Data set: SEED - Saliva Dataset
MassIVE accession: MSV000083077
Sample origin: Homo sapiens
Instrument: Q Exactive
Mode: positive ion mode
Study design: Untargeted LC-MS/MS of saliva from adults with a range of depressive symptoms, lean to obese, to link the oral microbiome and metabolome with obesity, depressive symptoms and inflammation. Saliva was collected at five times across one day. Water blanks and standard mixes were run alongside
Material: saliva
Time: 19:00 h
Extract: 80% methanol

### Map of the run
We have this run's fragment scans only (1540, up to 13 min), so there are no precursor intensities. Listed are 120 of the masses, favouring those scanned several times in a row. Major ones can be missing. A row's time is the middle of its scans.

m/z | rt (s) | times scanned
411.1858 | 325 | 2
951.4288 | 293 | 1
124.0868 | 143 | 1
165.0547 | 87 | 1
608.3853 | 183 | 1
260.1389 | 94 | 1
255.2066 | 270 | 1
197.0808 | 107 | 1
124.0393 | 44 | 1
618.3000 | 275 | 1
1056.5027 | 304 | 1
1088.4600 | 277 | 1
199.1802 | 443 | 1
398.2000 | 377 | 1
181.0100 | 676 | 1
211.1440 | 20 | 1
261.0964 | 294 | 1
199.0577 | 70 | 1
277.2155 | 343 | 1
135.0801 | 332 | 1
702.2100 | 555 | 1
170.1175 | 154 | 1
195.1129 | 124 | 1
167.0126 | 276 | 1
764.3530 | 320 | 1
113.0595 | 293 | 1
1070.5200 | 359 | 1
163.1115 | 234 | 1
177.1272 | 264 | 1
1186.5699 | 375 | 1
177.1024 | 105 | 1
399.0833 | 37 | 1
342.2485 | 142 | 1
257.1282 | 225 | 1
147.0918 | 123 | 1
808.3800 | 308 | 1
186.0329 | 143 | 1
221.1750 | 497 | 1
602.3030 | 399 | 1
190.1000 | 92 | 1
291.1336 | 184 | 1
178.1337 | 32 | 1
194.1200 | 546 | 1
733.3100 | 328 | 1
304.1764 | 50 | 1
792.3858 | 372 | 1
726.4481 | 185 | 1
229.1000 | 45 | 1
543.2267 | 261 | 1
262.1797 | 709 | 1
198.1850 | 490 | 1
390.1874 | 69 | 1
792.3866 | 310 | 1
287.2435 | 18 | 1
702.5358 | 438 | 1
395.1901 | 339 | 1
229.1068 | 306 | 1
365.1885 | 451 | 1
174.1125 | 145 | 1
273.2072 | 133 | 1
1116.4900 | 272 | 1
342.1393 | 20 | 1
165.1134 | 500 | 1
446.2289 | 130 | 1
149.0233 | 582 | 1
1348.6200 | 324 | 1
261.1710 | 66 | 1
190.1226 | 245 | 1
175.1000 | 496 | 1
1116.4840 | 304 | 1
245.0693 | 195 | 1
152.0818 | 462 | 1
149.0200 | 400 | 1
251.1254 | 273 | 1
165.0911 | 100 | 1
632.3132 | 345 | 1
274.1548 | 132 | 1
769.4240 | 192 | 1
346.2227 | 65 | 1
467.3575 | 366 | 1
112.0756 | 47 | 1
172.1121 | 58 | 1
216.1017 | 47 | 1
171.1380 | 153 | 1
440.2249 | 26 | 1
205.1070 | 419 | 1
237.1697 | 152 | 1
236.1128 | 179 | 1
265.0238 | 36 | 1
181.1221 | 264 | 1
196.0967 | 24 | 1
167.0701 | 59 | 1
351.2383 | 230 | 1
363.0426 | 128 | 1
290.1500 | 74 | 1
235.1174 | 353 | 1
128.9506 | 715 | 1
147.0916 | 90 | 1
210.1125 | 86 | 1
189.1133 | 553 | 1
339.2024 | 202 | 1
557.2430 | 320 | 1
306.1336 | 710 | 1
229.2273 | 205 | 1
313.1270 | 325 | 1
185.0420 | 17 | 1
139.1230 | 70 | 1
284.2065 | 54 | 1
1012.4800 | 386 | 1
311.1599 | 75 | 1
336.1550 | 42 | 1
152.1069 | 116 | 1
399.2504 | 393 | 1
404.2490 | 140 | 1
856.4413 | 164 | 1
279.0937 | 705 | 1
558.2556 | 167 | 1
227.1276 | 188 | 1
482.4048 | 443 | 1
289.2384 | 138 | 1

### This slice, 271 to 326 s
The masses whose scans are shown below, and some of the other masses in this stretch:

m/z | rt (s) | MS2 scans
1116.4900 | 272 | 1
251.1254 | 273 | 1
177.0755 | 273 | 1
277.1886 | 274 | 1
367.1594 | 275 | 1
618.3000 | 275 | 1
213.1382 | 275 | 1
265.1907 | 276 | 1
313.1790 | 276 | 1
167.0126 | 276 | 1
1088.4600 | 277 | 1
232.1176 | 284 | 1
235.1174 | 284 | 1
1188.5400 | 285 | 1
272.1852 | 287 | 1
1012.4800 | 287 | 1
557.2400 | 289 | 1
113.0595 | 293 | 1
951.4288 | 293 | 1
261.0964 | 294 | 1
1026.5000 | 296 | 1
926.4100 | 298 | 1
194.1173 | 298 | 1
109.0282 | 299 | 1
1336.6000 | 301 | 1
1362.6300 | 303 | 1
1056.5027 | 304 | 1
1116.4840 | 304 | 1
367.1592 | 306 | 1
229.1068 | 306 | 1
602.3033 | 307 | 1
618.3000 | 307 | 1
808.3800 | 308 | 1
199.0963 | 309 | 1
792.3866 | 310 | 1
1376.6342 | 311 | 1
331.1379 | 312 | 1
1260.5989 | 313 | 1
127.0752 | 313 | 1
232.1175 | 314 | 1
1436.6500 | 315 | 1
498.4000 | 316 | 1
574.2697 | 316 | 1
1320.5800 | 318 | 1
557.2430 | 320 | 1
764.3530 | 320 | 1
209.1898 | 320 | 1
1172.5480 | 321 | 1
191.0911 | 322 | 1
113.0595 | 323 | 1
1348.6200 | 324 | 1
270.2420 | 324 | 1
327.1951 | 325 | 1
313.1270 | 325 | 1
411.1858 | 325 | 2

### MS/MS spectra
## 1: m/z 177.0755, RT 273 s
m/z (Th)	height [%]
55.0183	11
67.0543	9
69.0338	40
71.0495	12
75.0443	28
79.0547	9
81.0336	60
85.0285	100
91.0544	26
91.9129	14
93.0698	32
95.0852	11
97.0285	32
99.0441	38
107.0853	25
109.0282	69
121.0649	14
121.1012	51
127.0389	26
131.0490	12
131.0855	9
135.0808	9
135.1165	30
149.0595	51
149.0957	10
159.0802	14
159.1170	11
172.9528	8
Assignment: Ion formula C7H13O5+; adduct and structure open.
Fragment ions: 55.0183: C3H3O+ | 67.0543: C5H7+ | 69.0338: C4H5O+ | 71.0495: C4H7O+ | 75.0443: C3H7O2+ | 79.0547: C6H7+ | 81.0336: C5H5O+ | 85.0285: C4H5O2+ (loss of C3H8O3) | 97.0285: C5H5O2+ | 99.0441: C5H7O2+ (loss of C2H6O3) | 109.0282: C6H5O2+ | 127.0389: C6H7O3+
Candidates, with the chance of each: 4-methoxy-6,8-dioxabicyclo[3.2.1]octane-2,3-diol, COC1C2OCC(O2)C(O)C1O as [M+H]+, p=0.19 | 2-methoxy-6,8-dioxabicyclo[3.2.1]octane-3,4-diol, COC1C2COC(O2)C(O)C1O as [M+H]+, p=0.04 | 3-methoxy-6,8-dioxabicyclo[3.2.1]octane-2,4-diol, COC1C(O)C2COC(O2)C1O as [M+H]+, p=0.04 | 6-O-Methyl-galactopyranose, COCC1OC(O)C(O)C(O)C1O as [M+H-H2O]+, p=0.04 | 5-methoxy-7-oxabicyclo[4.1.0]heptane-2,3,4-triol, COC1C(O)C(O)C(O)C2OC12 as [M+H]+, p=0.04 | other, p=0.65

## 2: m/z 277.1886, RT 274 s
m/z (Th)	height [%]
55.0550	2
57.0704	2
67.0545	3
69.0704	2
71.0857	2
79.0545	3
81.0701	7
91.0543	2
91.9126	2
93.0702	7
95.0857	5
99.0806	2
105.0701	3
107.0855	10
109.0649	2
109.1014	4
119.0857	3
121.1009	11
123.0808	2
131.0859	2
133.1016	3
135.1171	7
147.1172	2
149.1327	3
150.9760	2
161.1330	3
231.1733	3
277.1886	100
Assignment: C14H26N2NaO2+; most likely C14H26N2O2 as [M+Na]+. No structure assigned. Likely class: Carboxylic acids and derivatives. This ion alone may not settle the call.
Fragment ions: 55.0550: C4H7+ | 57.0704: C4H9+ | 67.0545: C5H7+ | 69.0704: C5H9+ | 71.0857: C5H11+ | 79.0545: C6H7+ | 81.0701: C6H9+ | 91.0543: C7H7+ | 93.0702: C7H9+ | 95.0857: C7H11+ | 99.0806: C6H11O+ | 105.0701: C8H9+ | 107.0855: C8H11+ | 109.0649: C7H9O+ | 109.1014: C8H13+ | 119.0857: C9H11+ | 121.1009: C9H13+ | 123.0808: C8H11O+ | 131.0859: C10H11+ | 133.1016: C10H13+ | 135.1171: C10H15+ | 147.1172: C11H15+ | 149.1327: C11H17+ | 161.1330: C12H17+ | 277.1886: precursor

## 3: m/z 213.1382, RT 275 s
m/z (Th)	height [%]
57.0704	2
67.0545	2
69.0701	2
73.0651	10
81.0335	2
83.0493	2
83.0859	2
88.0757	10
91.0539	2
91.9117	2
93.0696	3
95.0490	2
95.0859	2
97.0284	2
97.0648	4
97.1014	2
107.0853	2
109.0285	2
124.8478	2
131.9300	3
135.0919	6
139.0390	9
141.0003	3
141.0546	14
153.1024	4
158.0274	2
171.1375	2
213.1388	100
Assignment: Tentative composition C14H17N2+. This spectrum alone may not be enough to confirm it.

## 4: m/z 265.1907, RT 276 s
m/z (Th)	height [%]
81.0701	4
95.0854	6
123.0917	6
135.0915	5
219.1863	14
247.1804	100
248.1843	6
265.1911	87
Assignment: Ion formula C15H25N2O2+; adduct and structure open.
Fragment ions: 81.0701: C6H9+ | 95.0854: C7H11+ | 123.0917: C7H11N2+ | 135.0915: C8H11N2+ | 219.1863: C14H23N2+ (loss of CH2O2) | 247.1804: C15H23N2O+ (loss of H2O) | 265.1911: precursor

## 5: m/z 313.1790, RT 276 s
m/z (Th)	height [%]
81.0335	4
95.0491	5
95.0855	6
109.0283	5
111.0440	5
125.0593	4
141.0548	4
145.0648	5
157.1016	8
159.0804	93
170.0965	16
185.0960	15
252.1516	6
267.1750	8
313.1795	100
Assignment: Ion formula C20H25O3+; adduct and structure open.
Fragment ions: 81.0335: C5H5O+ | 95.0491: C6H7O+ | 95.0855: C7H11+ | 109.0283: C6H5O2+ | 111.0440: C6H7O2+ | 125.0593: C7H9O2+ | 141.0548: C7H9O3+ | 145.0648: C10H9O+ | 157.1016: C12H13+ | 159.0804: C11H11O+ | 185.0960: C13H13O+ | 267.1750: C19H23O+ (loss of CH2O2) | 313.1795: precursor

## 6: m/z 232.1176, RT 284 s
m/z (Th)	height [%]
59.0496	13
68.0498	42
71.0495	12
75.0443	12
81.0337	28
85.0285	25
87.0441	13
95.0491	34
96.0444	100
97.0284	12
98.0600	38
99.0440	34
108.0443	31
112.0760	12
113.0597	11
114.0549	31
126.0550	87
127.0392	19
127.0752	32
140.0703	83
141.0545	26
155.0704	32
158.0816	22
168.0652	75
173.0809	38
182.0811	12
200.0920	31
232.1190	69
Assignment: Tentative composition C10H18NO5+.
Fragment ions: 59.0496: C3H7O+ | 68.0498: C4H6N+ | 71.0495: C4H7O+ | 75.0443: C3H7O2+ | 81.0337: C5H5O+ | 85.0285: C4H5O2+ | 87.0441: C4H7O2+ | 95.0491: C6H7O+ | 96.0444: C5H6NO+ | 97.0284: C5H5O2+ | 98.0600: C5H8NO+ | 99.0440: C5H7O2+ | 108.0443: C6H6NO+ | 112.0760: C6H10NO+ | 113.0597: C6H9O2+ | 114.0549: C5H8NO2+ | 126.0550: C6H8NO2+ | 127.0392: C6H7O3+ | 127.0752: C7H11O2+ | 140.0703: C7H10NO2+ (loss of C3H8O3) | 141.0545: C7H9O3+ (loss of C3H9NO2) | 155.0704: C8H11O3+ (loss of C2H7NO2) | 158.0816: C7H12NO3+ (loss of C3H6O2) | 168.0652: C8H10NO3+ | 173.0809: C8H13O4+ (loss of C2H5NO) | 182.0811: C9H12NO3+ | 200.0920: C9H14NO4+ (loss of CH4O) | 232.1190: precursor

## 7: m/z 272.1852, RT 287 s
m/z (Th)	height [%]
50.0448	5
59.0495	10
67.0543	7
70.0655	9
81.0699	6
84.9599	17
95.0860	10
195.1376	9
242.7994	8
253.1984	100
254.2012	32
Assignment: Ion formula C14H26NO4+; adduct and structure open. This scan alone may not settle the call.

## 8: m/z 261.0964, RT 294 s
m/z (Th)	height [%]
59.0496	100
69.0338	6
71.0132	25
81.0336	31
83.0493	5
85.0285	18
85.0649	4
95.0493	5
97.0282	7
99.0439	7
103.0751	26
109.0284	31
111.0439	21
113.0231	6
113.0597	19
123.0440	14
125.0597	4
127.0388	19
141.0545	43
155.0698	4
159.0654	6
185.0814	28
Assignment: Ion formula C11H17O7+; adduct and structure open.
Fragment ions: 59.0496: C3H7O+ | 69.0338: C4H5O+ | 71.0132: C3H3O2+ | 81.0336: C5H5O+ | 83.0493: C5H7O+ | 85.0285: C4H5O2+ | 85.0649: C5H9O+ | 95.0493: C6H7O+ | 97.0282: C5H5O2+ | 99.0439: C5H7O2+ | 103.0751: C5H11O2+ | 109.0284: C6H5O2+ | 111.0439: C6H7O2+ | 113.0231: C5H5O3+ | 113.0597: C6H9O2+ | 123.0440: C7H7O2+ | 125.0597: C7H9O2+ | 127.0388: C6H7O3+ | 141.0545: C7H9O3+ | 155.0698: C8H11O3+ | 159.0654: C7H11O4+ | 185.0814: C9H13O4+ (loss of C2H4O3)

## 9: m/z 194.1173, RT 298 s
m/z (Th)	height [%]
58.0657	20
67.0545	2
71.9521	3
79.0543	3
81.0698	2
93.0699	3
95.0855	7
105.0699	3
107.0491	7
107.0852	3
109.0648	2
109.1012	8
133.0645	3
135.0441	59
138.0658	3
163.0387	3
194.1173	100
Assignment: Ion formula C11H16NO2+; adduct and structure open.
Fragment ions: 58.0657: C3H8N+ | 67.0545: C5H7+ | 79.0543: C6H7+ | 81.0698: C6H9+ | 93.0699: C7H9+ | 95.0855: C7H11+ (loss of C4H5NO2) | 105.0699: C8H9+ (loss of C3H7NO2) | 107.0491: C7H7O+ (loss of C4H9NO) | 107.0852: C8H11+ (loss of C3H5NO2) | 109.0648: C7H9O+ (loss of C4H7NO) | 109.1012: C8H13+ (loss of C3H3NO2) | 133.0645: C9H9O+ (loss of C2H7NO) | 135.0441: C8H7O2+ (loss of C3H9N) | 194.1173: precursor

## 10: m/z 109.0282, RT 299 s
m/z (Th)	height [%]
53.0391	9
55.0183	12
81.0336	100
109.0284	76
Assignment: Ion formula C6H5O2+; adduct and structure open.
Fragment ions: 53.0391: C4H5+ (loss of C2O2) | 55.0183: C3H3O+ (loss of C3H2O) | 81.0336: C5H5O+ (loss of CO) | 109.0284: precursor

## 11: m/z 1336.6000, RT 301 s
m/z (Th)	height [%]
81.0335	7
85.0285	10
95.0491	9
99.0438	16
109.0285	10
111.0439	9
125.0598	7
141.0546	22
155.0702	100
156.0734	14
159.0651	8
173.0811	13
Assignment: Low-mass fragments fit 155.0702 C8H11O3+, 141.0546 C7H9O3+, 125.0598 C7H9O2+, 111.0439 C6H7O2+, 109.0285 C6H5O2+, 95.0491 C6H7O+, 85.0285 C4H5O2+, 81.0335 C5H5O+.

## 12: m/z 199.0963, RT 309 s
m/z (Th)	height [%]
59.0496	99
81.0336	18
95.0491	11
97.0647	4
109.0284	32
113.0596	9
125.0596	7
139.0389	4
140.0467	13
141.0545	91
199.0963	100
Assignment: Ion formula C10H15O4+; adduct and structure open.
Fragment ions: 59.0496: C3H7O+ | 81.0336: C5H5O+ | 95.0491: C6H7O+ | 97.0647: C6H9O+ | 109.0284: C6H5O2+ (loss of C4H10O2) | 113.0596: C6H9O2+ (loss of C4H6O2) | 125.0596: C7H9O2+ (loss of C3H6O2) | 139.0389: C7H7O3+ (loss of C3H8O) | 140.0467: C7H8O3+• | 141.0545: C7H9O3+ (loss of C3H6O) | 199.0963: precursor

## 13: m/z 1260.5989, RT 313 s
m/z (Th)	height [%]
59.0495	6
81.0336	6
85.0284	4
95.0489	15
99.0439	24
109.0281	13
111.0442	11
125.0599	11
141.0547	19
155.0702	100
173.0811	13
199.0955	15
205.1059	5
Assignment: Low-mass fragments fit 155.0702 C8H11O3+, 141.0547 C7H9O3+, 125.0599 C7H9O2+, 111.0442 C6H7O2+, 99.0439 C5H7O2+, 95.0489 C6H7O+, 81.0336 C5H5O+, 59.0495 C3H7O+.

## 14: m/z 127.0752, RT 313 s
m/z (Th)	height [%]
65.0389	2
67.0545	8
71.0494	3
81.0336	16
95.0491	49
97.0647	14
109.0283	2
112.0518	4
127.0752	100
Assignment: Ion formula C7H11O2+; adduct and structure open. Possibly formed in the source.
Fragment ions: 65.0389: C5H5+ (loss of C2H6O2) | 67.0545: C5H7+ (loss of C2H4O2) | 71.0494: C4H7O+ (loss of C3H4O) | 81.0336: C5H5O+ (loss of C2H6O) | 95.0491: C6H7O+ (loss of CH4O) | 97.0647: C6H9O+ (loss of CH2O) | 127.0752: precursor

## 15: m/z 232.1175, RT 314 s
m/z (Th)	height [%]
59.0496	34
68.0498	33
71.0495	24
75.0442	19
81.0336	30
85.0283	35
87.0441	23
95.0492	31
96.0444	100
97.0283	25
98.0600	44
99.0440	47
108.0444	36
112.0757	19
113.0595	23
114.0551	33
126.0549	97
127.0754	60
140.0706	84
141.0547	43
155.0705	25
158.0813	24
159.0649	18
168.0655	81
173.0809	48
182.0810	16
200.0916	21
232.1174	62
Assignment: Tentative composition C10H18NO5+.
Fragment ions: 59.0496: C3H7O+ | 68.0498: C4H6N+ | 71.0495: C4H7O+ | 75.0442: C3H7O2+ | 81.0336: C5H5O+ | 85.0283: C4H5O2+ | 87.0441: C4H7O2+ | 95.0492: C6H7O+ | 96.0444: C5H6NO+ | 97.0283: C5H5O2+ | 98.0600: C5H8NO+ | 99.0440: C5H7O2+ | 108.0444: C6H6NO+ | 112.0757: C6H10NO+ | 113.0595: C6H9O2+ | 114.0551: C5H8NO2+ | 126.0549: C6H8NO2+ | 127.0754: C7H11O2+ | 140.0706: C7H10NO2+ (loss of C3H8O3) | 141.0547: C7H9O3+ (loss of C3H9NO2) | 155.0705: C8H11O3+ (loss of C2H7NO2) | 158.0813: C7H12NO3+ (loss of C3H6O2) | 159.0649: C7H11O4+ (loss of C3H7NO) | 168.0655: C8H10NO3+ | 173.0809: C8H13O4+ (loss of C2H5NO) | 182.0810: C9H12NO3+ | 200.0916: C9H14NO4+ (loss of CH4O) | 232.1174: precursor

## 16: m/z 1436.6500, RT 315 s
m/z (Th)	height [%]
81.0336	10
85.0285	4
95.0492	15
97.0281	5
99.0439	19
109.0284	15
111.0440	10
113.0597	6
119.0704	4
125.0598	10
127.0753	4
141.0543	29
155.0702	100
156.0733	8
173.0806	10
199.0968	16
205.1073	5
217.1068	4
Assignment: Low-mass fragments fit 155.0702 C8H11O3+, 125.0598 C7H9O2+, 113.0597 C6H9O2+, 111.0440 C6H7O2+, 109.0284 C6H5O2+, 99.0439 C5H7O2+, 95.0492 C6H7O+, 81.0336 C5H5O+.

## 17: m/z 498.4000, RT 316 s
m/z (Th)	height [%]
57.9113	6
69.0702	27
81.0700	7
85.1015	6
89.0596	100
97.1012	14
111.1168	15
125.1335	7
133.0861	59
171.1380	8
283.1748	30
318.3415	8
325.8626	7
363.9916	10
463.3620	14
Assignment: C25H56NO8+; most likely C25H52O8 as [M+NH4]+. No structure assigned.
Fragment ions: 69.0702: C5H9+ | 81.0700: C6H9+ | 85.1015: C6H13+ | 89.0596: C4H9O2+ | 97.1012: C7H13+ | 111.1168: C8H15+ | 125.1335: C9H17+ | 133.0861: C6H13O3+ | 171.1380: C10H19O2+ | 283.1748: C12H27O7+ | 463.3620: C25H51O7+ (loss of H2O + NH3)
Candidates for C25H52O8 [M+NH4]+, with the chance of each: CCCCCCCCCCCC(O)COCCOCCOCCOCCOCCOCCO (in silico), p=0.08 | CCCCCCCCCCC(O)CCOCCOCCOCCOCCOCCOCCO (in silico), p=0.05 | other, p=0.87

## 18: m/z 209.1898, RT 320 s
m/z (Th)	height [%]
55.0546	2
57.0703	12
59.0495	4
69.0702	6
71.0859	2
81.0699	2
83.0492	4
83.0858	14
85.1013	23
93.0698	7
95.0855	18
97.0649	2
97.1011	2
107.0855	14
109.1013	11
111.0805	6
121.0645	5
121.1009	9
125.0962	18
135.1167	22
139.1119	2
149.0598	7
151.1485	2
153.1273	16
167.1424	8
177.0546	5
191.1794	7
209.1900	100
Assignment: Ion formula C14H25O+; adduct and structure open.
Fragment ions: 55.0546: C4H7+ | 57.0703: C4H9+ | 59.0495: C3H7O+ | 69.0702: C5H9+ | 71.0859: C5H11+ | 81.0699: C6H9+ | 83.0492: C5H7O+ | 83.0858: C6H11+ | 85.1013: C6H13+ | 93.0698: C7H9+ | 95.0855: C7H11+ | 97.0649: C6H9O+ | 97.1011: C7H13+ | 107.0855: C8H11+ | 109.1013: C8H13+ | 111.0805: C7H11O+ (loss of C7H14) | 121.1009: C9H13+ (loss of C5H12O) | 125.0962: C8H13O+ (loss of C6H12) | 135.1167: C10H15+ (loss of C4H10O) | 139.1119: C9H15O+ (loss of C5H10) | 151.1485: C11H19+ (loss of C3H6O) | 153.1273: C10H17O+ (loss of C4H8) | 167.1424: C11H19O+ (loss of C3H6) | 191.1794: C14H23+ (loss of H2O) | 209.1900: precursor
Candidates for C14H26O2 [M+H-H2O]+, with the chance of each: 2,4,7,9-Tetramethyl-5-decyne-4,7-diol, CC(C)CC(C)(O)C#CC(C)(O)CC(C)C, p=0.21 | other, p=0.79

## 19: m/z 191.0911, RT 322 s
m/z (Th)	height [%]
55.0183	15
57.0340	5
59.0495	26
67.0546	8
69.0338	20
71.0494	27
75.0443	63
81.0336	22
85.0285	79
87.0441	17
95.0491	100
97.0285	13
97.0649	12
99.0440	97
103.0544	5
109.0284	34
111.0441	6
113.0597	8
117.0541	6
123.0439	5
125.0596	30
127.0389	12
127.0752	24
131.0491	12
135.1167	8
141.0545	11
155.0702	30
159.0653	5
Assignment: Ion formula C8H15O5+; adduct and structure open.
Fragment ions: 55.0183: C3H3O+ | 57.0340: C3H5O+ | 59.0495: C3H7O+ | 67.0546: C5H7+ | 69.0338: C4H5O+ | 71.0494: C4H7O+ | 75.0443: C3H7O2+ | 81.0336: C5H5O+ | 85.0285: C4H5O2+ | 87.0441: C4H7O2+ | 95.0491: C6H7O+ | 97.0285: C5H5O2+ | 97.0649: C6H9O+ (loss of C2H6O4) | 99.0440: C5H7O2+ (loss of C3H8O3) | 109.0284: C6H5O2+ | 111.0441: C6H7O2+ | 113.0597: C6H9O2+ (loss of C2H6O3) | 117.0541: C5H9O3+ (loss of C3H6O2) | 123.0439: C7H7O2+ | 125.0596: C7H9O2+ | 127.0389: C6H7O3+ | 127.0752: C7H11O2+ (loss of CH2O2 + H2O) | 141.0545: C7H9O3+ | 155.0702: C8H11O3+ (loss of 2 H2O) | 159.0653: C7H11O4+ (loss of CH4O)
Candidates, with the chance of each: 2,3-dimethoxy-6,8-dioxabicyclo[3.2.1]octan-4-ol, COC1C2COC(O2)C(O)C1OC as [M+H]+, p=0.10 | COCC1OC(O)C(OC)C(O)C1O as [M+H-H2O]+, p=0.09 | other, p=0.81

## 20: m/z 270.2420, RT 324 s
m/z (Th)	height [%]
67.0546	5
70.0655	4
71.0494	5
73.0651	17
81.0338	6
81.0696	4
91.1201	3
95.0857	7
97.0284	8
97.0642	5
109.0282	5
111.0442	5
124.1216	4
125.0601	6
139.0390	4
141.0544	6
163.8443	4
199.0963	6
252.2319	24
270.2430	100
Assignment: Ion formula C16H32NO2+; adduct and structure open.
Fragment ions: 67.0546: C5H7+ | 70.0655: C4H8N+ | 71.0494: C4H7O+ | 73.0651: C4H9O+ | 81.0338: C5H5O+ | 81.0696: C6H9+ | 95.0857: C7H11+ | 97.0284: C5H5O2+ | 97.0642: C6H9O+ | 111.0442: C6H7O2+ | 125.0601: C7H9O2+ | 252.2319: C16H30NO+ (loss of H2O) | 270.2430: precursor
Candidates for C16H31NO2 [M+H]+, with the chance of each: CC(=O)CCCCCCCCC1CCC(O)C(C)N1 (in silico), p=0.12 | other, p=0.88

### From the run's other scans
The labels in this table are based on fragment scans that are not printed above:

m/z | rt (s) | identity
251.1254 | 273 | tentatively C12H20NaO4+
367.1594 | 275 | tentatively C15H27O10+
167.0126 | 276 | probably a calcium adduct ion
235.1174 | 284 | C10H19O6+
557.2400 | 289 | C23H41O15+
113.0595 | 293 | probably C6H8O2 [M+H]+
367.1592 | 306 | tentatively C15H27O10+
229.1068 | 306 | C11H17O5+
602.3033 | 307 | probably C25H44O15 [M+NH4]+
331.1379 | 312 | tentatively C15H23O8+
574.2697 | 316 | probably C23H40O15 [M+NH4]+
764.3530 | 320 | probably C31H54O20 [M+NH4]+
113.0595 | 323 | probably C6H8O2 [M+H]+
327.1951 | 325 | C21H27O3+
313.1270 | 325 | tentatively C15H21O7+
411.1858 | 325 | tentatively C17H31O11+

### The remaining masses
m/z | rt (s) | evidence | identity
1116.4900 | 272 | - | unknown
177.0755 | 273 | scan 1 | C7H13O5+
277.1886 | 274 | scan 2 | probably C14H26N2O2 [M+Na]+
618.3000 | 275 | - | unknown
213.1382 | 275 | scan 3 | tentatively C14H17N2+
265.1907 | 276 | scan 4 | C15H25N2O2+
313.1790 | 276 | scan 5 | C20H25O3+
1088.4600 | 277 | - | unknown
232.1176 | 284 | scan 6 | tentatively C10H18NO5+
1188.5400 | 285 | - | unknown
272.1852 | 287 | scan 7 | probably C14H26NO4+
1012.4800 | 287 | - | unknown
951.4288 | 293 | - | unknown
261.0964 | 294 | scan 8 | C11H17O7+
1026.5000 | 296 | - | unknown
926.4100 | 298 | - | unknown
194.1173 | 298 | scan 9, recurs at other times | C11H16NO2+ (perhaps background, or a peak's tail)
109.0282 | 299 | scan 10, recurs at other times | C6H5O2+ (perhaps background, or a peak's tail)
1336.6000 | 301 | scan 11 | unknown
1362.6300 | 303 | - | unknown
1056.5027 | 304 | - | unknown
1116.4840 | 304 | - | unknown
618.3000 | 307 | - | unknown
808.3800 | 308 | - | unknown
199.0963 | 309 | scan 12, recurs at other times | C10H15O4+ (perhaps background, or a peak's tail)
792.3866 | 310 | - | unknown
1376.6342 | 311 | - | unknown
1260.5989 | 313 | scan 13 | unknown
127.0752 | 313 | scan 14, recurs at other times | C7H11O2+ (perhaps background, or a peak's tail)
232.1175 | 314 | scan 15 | tentatively C10H18NO5+
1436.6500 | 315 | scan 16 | unknown
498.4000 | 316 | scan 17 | probably C25H52O8 [M+NH4]+
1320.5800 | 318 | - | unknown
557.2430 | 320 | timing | probably [M+H]+ of the molecule that gives 574.2697 (C23H40O15)
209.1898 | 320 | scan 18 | C14H25O+
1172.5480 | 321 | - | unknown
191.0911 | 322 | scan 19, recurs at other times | C8H15O5+ (perhaps background, or a peak's tail)
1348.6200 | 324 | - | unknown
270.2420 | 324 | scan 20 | C16H32NO2+

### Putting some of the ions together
- At 316 s, 2 masses probably come from one molecule, C23H40O15: 574.2697 [M+NH4]+ and 557.2430 [M+H]+.